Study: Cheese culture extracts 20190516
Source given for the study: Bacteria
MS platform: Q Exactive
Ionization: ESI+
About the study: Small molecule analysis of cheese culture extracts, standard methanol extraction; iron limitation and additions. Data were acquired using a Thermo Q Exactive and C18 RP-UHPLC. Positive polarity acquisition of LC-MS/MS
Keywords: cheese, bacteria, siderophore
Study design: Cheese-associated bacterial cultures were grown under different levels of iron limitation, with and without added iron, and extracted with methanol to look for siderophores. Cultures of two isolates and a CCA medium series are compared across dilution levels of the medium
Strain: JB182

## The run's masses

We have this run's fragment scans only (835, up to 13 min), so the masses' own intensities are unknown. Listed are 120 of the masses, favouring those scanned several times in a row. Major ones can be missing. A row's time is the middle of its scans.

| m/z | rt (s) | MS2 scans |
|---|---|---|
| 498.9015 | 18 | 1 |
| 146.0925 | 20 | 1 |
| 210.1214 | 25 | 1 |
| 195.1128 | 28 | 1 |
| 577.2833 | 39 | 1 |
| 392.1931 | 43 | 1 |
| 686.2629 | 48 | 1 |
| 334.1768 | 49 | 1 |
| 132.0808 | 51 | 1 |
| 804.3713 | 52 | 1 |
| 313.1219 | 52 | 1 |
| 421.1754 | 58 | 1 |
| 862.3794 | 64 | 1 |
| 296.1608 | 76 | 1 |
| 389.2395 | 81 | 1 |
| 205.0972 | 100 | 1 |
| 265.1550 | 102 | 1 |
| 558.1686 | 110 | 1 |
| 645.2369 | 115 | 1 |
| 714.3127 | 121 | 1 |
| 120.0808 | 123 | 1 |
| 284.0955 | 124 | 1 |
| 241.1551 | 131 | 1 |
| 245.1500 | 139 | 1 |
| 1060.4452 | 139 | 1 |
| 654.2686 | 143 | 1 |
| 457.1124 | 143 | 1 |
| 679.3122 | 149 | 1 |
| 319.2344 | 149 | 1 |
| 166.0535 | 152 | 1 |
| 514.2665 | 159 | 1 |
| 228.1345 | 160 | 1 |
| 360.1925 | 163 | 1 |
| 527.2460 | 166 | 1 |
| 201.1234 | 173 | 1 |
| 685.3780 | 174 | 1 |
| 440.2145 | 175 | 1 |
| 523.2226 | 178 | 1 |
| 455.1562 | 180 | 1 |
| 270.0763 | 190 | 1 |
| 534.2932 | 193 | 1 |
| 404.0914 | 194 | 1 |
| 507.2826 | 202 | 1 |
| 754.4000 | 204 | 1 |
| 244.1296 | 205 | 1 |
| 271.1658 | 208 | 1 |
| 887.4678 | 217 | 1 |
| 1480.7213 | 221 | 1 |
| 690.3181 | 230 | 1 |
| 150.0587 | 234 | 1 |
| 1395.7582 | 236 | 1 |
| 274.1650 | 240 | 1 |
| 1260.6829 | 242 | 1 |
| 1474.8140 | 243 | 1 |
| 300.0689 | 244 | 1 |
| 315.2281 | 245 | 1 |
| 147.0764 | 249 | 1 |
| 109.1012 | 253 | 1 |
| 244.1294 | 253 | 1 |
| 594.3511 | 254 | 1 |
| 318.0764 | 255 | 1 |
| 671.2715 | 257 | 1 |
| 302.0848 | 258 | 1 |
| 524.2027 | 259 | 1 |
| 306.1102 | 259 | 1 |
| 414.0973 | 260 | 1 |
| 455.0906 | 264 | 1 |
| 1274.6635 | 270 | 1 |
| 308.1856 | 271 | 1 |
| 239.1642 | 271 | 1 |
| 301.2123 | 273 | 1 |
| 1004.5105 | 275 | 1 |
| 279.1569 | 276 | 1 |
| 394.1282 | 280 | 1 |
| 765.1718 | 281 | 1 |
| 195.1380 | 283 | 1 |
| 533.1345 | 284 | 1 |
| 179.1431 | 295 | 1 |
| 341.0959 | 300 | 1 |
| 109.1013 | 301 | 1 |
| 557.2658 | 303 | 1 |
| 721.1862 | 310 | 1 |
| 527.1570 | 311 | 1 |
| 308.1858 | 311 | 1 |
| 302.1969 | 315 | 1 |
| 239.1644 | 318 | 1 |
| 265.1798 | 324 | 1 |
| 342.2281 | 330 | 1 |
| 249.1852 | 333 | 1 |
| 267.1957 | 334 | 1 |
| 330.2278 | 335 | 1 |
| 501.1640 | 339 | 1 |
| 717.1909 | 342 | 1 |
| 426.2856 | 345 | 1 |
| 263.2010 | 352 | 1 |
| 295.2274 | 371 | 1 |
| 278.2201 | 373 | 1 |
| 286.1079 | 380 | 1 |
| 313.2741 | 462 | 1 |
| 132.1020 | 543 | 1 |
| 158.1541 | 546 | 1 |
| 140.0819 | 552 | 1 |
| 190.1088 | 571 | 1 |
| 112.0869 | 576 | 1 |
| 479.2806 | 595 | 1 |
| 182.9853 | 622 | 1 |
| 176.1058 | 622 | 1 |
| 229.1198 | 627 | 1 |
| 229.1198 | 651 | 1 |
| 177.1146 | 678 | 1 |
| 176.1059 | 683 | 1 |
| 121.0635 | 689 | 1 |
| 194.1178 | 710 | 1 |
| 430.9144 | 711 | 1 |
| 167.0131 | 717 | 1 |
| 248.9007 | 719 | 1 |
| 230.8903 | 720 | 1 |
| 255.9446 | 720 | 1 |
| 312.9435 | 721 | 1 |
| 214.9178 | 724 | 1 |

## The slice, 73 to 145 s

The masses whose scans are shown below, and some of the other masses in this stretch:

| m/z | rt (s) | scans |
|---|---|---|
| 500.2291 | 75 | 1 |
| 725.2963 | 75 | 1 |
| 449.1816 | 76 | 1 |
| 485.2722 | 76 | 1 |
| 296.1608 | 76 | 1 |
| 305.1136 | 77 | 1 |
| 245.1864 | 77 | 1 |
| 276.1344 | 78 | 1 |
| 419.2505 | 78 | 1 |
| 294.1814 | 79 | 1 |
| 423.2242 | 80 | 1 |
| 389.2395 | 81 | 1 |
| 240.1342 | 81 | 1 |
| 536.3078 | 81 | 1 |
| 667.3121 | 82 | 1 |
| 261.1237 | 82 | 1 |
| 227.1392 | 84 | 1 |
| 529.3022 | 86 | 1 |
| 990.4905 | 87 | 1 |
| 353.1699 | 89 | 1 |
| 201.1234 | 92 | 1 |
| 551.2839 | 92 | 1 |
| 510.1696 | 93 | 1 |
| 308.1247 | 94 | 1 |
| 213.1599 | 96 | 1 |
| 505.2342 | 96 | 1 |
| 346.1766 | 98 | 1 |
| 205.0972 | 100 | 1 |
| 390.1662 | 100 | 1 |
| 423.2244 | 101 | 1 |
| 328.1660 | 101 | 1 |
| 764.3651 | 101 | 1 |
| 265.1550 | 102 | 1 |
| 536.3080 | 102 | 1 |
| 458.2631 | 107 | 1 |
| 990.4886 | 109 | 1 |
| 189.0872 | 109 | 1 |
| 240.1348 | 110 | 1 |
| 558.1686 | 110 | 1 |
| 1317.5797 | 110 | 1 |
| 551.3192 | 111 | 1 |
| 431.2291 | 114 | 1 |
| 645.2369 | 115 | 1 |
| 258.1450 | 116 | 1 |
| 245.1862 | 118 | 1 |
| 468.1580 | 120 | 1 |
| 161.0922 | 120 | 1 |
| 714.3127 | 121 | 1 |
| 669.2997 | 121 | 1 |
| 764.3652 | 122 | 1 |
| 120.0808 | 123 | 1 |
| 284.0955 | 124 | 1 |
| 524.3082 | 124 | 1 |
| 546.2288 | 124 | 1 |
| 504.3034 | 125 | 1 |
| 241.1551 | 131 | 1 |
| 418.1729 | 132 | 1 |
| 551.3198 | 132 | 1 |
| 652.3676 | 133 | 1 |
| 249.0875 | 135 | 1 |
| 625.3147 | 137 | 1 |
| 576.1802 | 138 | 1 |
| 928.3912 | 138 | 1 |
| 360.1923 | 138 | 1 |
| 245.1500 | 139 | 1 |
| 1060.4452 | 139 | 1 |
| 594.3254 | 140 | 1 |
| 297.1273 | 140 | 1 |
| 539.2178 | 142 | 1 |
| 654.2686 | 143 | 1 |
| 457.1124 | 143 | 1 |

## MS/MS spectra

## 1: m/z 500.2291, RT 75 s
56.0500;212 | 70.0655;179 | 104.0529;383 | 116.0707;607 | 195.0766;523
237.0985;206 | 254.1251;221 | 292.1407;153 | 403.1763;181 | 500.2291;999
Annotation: C20H34N7O6S+; most likely C20H33N7O6S as [M+H]+. No structure assigned.

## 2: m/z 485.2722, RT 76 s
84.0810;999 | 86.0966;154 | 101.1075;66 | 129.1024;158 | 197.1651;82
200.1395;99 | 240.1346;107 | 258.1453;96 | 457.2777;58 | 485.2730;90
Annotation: Fragments: 129.1024 C6H13N2O+, 84.0810 C5H10N+. C21H37N6O7+; most likely C21H36N6O7 as [M+H]+. No structure assigned.

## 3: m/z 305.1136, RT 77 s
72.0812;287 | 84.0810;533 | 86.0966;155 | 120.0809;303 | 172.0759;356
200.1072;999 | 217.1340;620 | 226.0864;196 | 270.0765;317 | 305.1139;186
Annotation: Best ion formula, uncertain: C15H17N2O5+.

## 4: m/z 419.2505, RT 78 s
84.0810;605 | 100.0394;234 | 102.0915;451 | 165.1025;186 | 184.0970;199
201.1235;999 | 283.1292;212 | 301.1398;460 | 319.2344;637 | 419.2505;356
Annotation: The ion is C18H35N4O7+. Class: Fatty Acyls.

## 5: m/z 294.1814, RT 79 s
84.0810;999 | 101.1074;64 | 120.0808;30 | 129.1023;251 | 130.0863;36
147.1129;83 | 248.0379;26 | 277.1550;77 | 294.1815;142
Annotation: The ion is C15H24N3O3+. Class: Carboxylic acids and derivatives.

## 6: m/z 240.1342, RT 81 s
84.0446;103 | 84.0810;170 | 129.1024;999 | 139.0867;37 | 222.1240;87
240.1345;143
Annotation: Fragments: 129.1024 C6H13N2O+, 84.0810 C5H10N+. The ion is C11H18N3O3+. Class: Carboxylic acids and derivatives.

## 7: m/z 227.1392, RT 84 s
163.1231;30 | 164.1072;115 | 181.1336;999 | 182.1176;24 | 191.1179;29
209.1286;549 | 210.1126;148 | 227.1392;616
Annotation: C11H19N2O3+; most likely C11H18N2O3 as [M+H]+. No structure assigned.

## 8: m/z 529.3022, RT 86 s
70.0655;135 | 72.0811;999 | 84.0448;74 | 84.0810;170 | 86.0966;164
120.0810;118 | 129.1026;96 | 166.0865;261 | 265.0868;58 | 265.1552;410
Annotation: The ion is C28H41N4O6+. Class: Carboxylic acids and derivatives.

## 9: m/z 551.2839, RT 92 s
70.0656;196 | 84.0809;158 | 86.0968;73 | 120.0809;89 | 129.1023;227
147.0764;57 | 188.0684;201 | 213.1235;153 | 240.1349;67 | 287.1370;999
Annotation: The ion is C28H40N4NaO6+. This ion alone may not settle the call.

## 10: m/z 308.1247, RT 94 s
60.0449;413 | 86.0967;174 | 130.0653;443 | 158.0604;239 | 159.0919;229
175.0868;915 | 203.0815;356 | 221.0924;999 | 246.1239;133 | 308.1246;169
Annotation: C14H18N3O5+; most likely C14H17N3O5 as [M+H]+. No structure assigned.
Chance of each structure for C14H17N3O5 [M+H]+: NC(CO)C(=O)NC(CC12OC1Nc1ccccc12)C(=O)O (in silico) 0.07; NC(CO)C(=O)NC(Cc1c[nH]c2ccc(O)cc12)C(=O)O (in silico) 0.04; NC(CO)C(=O)N1C(C(=O)O)CC2(O)c3ccccc3NC12 (in silico) 0.04; NC(CO)C(=O)NC(CC1C(=O)Nc2ccccc21)C(=O)O (in silico) 0.03; none of these 0.82

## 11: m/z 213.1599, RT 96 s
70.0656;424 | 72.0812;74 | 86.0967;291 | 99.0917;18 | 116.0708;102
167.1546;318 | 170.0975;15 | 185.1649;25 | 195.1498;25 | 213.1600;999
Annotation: The ion is C11H21N2O2+. Class: Carboxylic acids and derivatives.

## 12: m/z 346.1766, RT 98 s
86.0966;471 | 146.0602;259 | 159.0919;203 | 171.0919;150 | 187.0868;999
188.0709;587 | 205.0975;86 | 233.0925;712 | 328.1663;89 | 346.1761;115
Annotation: C18H24N3O4+; most likely C18H23N3O4 as [M+H]+. No structure assigned. Class: Carboxylic acids and derivatives.

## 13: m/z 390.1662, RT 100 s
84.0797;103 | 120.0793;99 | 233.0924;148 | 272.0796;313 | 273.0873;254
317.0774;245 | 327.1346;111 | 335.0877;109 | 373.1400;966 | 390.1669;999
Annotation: The ion is C19H24N3O6+.

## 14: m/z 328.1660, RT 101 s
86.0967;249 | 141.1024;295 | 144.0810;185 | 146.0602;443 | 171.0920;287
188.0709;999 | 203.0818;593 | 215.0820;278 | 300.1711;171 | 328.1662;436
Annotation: Comes out with scan 12, and the two masses fit one molecule, C18H23N3O4, as [M+H]+ there and [M+H-H2O]+ here. So this ion is probably C18H22N3O3+.

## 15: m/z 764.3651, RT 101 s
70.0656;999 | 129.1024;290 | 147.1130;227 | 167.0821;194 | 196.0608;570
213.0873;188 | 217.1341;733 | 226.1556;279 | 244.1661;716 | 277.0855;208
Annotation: C35H54N7O10S+; most likely C35H53N7O10S as [M+H]+. No structure assigned. Class: Polypeptides.
Chance of each structure for C35H53N7O10S [M+H]+: CS(=O)CCC(NC(=O)C(N)CCC(=O)O)C(=O)N1CCCC1C(=O)NC(Cc1ccccc1)C(=O)N1CCCC1C(=O)NC(CCCCN)C(=O)O (in silico) 0.10; none of these 0.90

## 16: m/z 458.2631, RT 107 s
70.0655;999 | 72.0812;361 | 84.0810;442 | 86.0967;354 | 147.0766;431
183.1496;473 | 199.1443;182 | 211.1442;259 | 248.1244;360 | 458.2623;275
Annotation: C20H36N5O7+; most likely C20H35N5O7 as [M+H]+. No structure assigned. Class: Polypeptides.

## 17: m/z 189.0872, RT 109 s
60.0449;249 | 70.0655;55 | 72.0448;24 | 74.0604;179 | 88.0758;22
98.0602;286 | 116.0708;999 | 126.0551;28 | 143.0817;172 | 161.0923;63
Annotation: The ion is C7H13N2O4+.

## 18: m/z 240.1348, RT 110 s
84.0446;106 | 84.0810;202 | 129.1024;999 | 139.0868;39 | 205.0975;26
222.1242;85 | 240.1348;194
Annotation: Fragment formulas: 129.1024 C6H13N2O+, 84.0810 C5H10N+. C11H18N3O3+; most likely C11H17N3O3 as [M+H]+. No structure assigned. Class: Carboxylic acids and derivatives.
Chance of each structure: O=C1CCC(C(=O)NC2CCCCNC2=O)N1 as [M+H]+ (in silico) 0.20; PyroGlu-Lys, NCCCCC(NC(=O)C1CCC(=O)N1)C(=O)O as [M+H-H2O]+ 0.03; none of these 0.77

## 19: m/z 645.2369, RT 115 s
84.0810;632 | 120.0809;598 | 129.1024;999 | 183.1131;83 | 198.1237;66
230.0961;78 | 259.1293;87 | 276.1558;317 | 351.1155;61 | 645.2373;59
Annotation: C26H41N6O9S2+; most likely C26H40N6O9S2 as [M+H]+. No structure assigned. Class: Polypeptides.
Chance of each structure for C26H40N6O9S2 [M+H]+: NCCCCC(NC(=O)C(CSSCC(N)C(=O)O)NC(=O)C(N)Cc1ccccc1)C(=O)NC(CCC(=O)O)C(=O)O (in silico) 0.23; none of these 0.77

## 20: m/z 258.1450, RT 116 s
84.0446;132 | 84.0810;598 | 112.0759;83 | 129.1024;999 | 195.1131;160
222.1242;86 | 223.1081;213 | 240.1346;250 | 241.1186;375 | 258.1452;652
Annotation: The ion is C11H20N3O4+. Class: Carboxylic acids and derivatives.

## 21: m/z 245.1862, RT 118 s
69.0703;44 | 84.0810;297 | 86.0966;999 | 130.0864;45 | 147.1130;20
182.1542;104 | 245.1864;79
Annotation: Tentative: Leucylleucine (C12H24N2O3, [M+H]+), CC(C)CC(N)C(=O)NC(CC(C)C)C(=O)O, or a close isomer. Ambiguous: H-Leu-Ile-OH (CCC(C)C(NC(=O)C(N)CC(C)C)C(=O)O) fits too. Belongs to Organic acids and derivatives > Carboxylic acids and derivatives.

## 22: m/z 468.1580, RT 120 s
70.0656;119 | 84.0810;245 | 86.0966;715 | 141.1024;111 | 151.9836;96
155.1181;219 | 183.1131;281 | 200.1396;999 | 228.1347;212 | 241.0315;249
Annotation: C16H30N5O7S2+; most likely C16H29N5O7S2 as [M+H]+. No structure assigned. Class: Carboxylic acids and derivatives.
Chance of each structure for C16H29N5O7S2 [M+H]+: CC(C)CC(NC(=O)C(N)CC(N)=O)C(=O)NC(CSSCC(N)C(=O)O)C(=O)O (in silico) 0.13; CCC(C)C(NC(=O)C(N)CC(N)=O)C(=O)NC(CSSCC(N)C(=O)O)C(=O)O (in silico) 0.05; none of these 0.82

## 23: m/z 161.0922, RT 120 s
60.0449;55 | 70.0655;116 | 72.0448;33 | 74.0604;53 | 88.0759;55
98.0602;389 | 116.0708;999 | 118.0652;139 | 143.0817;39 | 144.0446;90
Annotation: C6H13N2O3+; most likely C6H12N2O3 as [M+H]+. No structure assigned. Class: Carboxylic acids and derivatives.
Chance of each structure for C6H12N2O3 [M+H]+: 3-hydroxy-2-(2-oxopropylamino)propanamide, CC(=O)CNC(CO)C(N)=O 0.17; none of these 0.83

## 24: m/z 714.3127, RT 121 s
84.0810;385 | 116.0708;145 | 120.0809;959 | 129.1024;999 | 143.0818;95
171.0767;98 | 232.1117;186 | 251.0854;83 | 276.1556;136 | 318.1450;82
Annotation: Small ions: 171.0767 C7H11N2O3+, 129.1024 C6H13N2O+, 120.0809 C8H10N+, 116.0708 C5H10NO2+, 84.0810 C5H10N+. Possible markers: 120.0809 (phenylalanine immonium), 84.0810 (lysine or pipecolate immonium). No confident formula. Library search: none.

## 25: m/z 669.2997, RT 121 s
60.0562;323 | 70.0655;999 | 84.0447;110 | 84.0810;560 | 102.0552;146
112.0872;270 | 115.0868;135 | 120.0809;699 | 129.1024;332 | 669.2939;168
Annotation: Small ions: 129.1024 C6H13N2O+, 120.0809 C8H10N+, 112.0872 C5H10N3+, 84.0810 C5H10N+, 70.0655 C4H8N+. Possible markers: 120.0809 (phenylalanine immonium), 84.0810 (lysine or pipecolate immonium), 70.0655 (proline immonium). No confident formula. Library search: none.

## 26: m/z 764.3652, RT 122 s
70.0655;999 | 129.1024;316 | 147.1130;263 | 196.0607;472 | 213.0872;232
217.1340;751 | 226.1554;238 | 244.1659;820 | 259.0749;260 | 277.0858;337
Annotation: Assigned product ions: 244.1659 C11H22N3O3+, 217.1340 C13H17N2O+, 129.1024 C6H13N2O+, 70.0655 C4H8N+. C35H54N7O10S+; most likely C35H53N7O10S as [M+H]+. No structure assigned. Class: Polypeptides.
Chance of each structure for C35H53N7O10S [M+H]+: CS(=O)CCC(NC(=O)C(N)CCC(=O)O)C(=O)N1CCCC1C(=O)NC(Cc1ccccc1)C(=O)N1CCCC1C(=O)NC(CCCCN)C(=O)O (in silico) 0.10; none of these 0.90

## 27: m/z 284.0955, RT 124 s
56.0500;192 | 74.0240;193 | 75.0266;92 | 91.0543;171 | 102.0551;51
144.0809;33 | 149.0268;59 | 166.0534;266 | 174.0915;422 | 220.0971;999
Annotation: Fragment formulas: 220.0971 C12H14NO3+, 174.0915 C11H12NO+. C13H18NO4S+; most likely C13H17NO4S as [M+H]+. No structure assigned. Class: Carboxylic acids and derivatives.
Chance of each structure for C13H17NO4S [M+H]+: 4-methylsulfinyl-2-[(2-phenylacetyl)amino]butanoic acid, CS(=O)CCC(NC(=O)Cc1ccccc1)C(=O)O (in silico) 0.22; none of these 0.78

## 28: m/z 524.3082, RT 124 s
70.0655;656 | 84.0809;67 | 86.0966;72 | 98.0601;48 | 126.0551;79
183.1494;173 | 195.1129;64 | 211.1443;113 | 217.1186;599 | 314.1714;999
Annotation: C25H42N5O7+; most likely C25H41N5O7 as [M+H]+. No structure assigned. Class: Polypeptides.
Chance of each structure for C25H41N5O7 [M+H]+: CCC(C)C(NC(=O)C1CCCN1)C(=O)N1CCCC1C(=O)N1CCCC1C(=O)NC(C(=O)O)C(C)O (in silico) 0.13; none of these 0.87

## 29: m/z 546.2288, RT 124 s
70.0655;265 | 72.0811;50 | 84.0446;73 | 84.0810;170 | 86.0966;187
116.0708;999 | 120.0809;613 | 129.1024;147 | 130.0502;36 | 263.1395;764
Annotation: Small ions: 120.0809 C8H10N+, 116.0708 C5H10NO2+, 86.0966 C5H12N+, 84.0810 C5H10N+, 70.0655 C4H8N+. Possible markers: 120.0809 (phenylalanine immonium), 86.0966 (leucine or isoleucine immonium), 84.0810 (lysine or pipecolate immonium). Formula candidates: C23H36N3O12+ 0.22. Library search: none.

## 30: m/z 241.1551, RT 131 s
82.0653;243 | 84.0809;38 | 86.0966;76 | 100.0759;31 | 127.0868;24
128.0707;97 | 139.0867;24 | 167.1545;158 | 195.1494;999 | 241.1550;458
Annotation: Fragment formulas: 195.1494 C11H19N2O+, 82.0653 C5H8N+. C12H21N2O3+; most likely C12H20N2O3 as [M+H]+. No structure assigned. Class: Carboxylic acids and derivatives.
Chance of each structure for C12H20N2O3 [M+H]+: CCC(C)C(NC(=O)C1=NCCCC1)C(=O)O (in silico) 0.13; CC(C)CC(NC(=O)C1=NCCCC1)C(=O)O (in silico) 0.05; CCC(C)C(NC(=O)C(C)=C1CNC1)C(=O)O 0.03; none of these 0.79

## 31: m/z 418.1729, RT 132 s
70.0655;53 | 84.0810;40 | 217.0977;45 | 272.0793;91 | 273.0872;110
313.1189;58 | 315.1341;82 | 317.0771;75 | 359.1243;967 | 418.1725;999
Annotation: C19H24N5O6+; most likely C19H23N5O6 as [M+H]+. No structure assigned.

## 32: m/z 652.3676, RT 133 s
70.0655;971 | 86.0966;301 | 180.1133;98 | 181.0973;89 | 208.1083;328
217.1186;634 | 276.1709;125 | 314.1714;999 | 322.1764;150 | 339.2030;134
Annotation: C30H50N7O9+; most likely C30H49N7O9 as [M+H]+. No structure assigned.

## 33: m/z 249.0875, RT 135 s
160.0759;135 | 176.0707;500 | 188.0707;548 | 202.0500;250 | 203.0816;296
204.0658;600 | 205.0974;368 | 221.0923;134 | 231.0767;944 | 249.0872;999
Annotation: C12H13N2O4+; most likely C12H12N2O4 as [M+H]+. No structure assigned.

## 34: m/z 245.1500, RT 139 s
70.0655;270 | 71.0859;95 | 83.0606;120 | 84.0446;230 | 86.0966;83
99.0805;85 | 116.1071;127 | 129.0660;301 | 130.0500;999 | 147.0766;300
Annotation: [M+H]+ of C11H20N2O4; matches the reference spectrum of CCCCCC(=O)NC(CCC(N)=O)C(=O)O.

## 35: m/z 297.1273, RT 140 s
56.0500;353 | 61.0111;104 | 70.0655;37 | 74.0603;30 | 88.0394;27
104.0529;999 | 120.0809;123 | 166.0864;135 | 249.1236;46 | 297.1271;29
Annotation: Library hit: H-Met-Phe-OH; C14H20N2O3S; [M+H]+; CSCCC(N)C(=O)NC(Cc1ccccc1)C(=O)O. (Organic acids and derivatives / Carboxylic acids and derivatives)

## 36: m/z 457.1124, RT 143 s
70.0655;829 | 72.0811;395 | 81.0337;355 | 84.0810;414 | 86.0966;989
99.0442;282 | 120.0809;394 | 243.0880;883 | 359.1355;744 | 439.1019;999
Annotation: C17H21N4O9P, [M+H]+: flavin mononucleotide or an isomer (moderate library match). n1c2n(CC(O)C(O)C(O)COP(=O)(O)O)c3cc(C)c(C)cc3nc-2c(=O)[nH]c1=O. Compound class: Flavin nucleotides.

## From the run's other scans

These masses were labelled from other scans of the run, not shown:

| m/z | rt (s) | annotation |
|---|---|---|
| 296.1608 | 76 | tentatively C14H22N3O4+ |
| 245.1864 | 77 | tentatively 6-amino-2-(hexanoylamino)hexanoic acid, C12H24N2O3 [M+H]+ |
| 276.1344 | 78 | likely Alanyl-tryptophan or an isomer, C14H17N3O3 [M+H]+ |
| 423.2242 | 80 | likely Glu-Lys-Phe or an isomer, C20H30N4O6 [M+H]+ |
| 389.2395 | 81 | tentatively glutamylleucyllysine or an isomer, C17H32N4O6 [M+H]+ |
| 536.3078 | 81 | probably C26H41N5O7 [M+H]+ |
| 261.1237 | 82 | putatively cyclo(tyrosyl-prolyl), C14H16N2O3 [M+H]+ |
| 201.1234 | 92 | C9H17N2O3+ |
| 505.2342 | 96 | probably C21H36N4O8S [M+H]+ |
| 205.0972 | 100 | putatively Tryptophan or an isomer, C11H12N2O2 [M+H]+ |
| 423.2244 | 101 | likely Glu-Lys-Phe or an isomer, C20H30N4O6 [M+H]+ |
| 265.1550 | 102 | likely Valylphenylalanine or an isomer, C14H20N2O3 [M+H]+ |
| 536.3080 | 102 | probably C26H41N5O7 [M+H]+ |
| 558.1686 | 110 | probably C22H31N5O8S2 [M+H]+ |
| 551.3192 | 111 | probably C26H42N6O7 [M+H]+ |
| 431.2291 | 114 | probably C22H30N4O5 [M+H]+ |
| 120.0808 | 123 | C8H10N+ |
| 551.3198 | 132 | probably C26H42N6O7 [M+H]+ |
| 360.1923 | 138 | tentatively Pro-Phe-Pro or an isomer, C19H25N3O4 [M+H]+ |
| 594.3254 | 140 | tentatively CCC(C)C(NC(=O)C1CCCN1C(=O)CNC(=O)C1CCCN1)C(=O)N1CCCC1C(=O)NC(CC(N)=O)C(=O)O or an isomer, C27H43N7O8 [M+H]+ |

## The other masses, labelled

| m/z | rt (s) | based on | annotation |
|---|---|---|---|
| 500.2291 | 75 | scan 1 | probably C20H33N7O6S [M+H]+ |
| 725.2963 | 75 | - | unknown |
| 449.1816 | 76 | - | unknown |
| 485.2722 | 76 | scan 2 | probably C21H36N6O7 [M+H]+ |
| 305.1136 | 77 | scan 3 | tentatively C15H17N2O5+ |
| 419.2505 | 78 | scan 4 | C18H35N4O7+ |
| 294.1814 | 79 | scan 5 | C15H24N3O3+ |
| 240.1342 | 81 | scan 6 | C11H18N3O3+ |
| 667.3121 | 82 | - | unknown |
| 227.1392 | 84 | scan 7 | probably C11H18N2O3 [M+H]+ |
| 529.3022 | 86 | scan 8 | C28H41N4O6+ |
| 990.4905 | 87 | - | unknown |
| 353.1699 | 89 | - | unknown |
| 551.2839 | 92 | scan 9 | probably C28H40N4NaO6+ |
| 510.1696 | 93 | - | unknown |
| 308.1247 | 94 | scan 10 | probably C14H17N3O5 [M+H]+ |
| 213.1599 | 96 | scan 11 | C11H21N2O2+ |
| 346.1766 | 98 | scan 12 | probably C18H23N3O4 [M+H]+ |
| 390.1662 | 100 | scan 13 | C19H24N3O6+ |
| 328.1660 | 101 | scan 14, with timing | probably [M+H-H2O]+ of the molecule that gives 346.1766 (C18H23N3O4) |
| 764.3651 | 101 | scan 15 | probably C35H53N7O10S [M+H]+ |
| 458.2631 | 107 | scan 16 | probably C20H35N5O7 [M+H]+ |
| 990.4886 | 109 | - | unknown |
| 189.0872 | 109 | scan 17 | C7H13N2O4+ |
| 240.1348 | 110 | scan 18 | probably C11H17N3O3 [M+H]+ |
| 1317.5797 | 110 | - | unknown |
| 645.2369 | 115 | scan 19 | probably C26H40N6O9S2 [M+H]+ |
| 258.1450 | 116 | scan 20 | C11H20N3O4+ |
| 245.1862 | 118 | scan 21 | tentatively Leucylleucine or an isomer, C12H24N2O3 [M+H]+ |
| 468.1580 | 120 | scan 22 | probably C16H29N5O7S2 [M+H]+ |
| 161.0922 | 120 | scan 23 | probably C6H12N2O3 [M+H]+ |
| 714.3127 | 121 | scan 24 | unknown |
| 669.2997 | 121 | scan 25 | unknown |
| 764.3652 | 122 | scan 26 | probably C35H53N7O10S [M+H]+ |
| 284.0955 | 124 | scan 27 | probably C13H17NO4S [M+H]+ |
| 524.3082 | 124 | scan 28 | probably C25H41N5O7 [M+H]+ |
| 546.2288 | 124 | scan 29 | unknown |
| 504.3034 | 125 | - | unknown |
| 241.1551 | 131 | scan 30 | probably C12H20N2O3 [M+H]+ |
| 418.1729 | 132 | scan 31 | probably C19H23N5O6 [M+H]+ |
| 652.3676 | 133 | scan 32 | probably C30H49N7O9 [M+H]+ |
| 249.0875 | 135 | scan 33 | probably C12H12N2O4 [M+H]+ |
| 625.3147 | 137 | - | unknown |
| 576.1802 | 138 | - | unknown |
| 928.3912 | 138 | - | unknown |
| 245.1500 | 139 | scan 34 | putatively CCCCCC(=O)NC(CCC(N)=O)C(=O)O, C11H20N2O4 [M+H]+ |
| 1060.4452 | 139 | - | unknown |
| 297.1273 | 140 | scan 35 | putatively H-Met-Phe-OH, C14H20N2O3S [M+H]+ |
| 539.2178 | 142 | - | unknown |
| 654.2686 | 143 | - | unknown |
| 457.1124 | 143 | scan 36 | tentatively flavin mononucleotide or an isomer, C17H21N4O9P [M+H]+ |

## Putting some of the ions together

- At 98 s, 2 masses probably come from one molecule, C18H23N3O4: 346.1766 [M+H]+ and 328.1660 [M+H-H2O]+.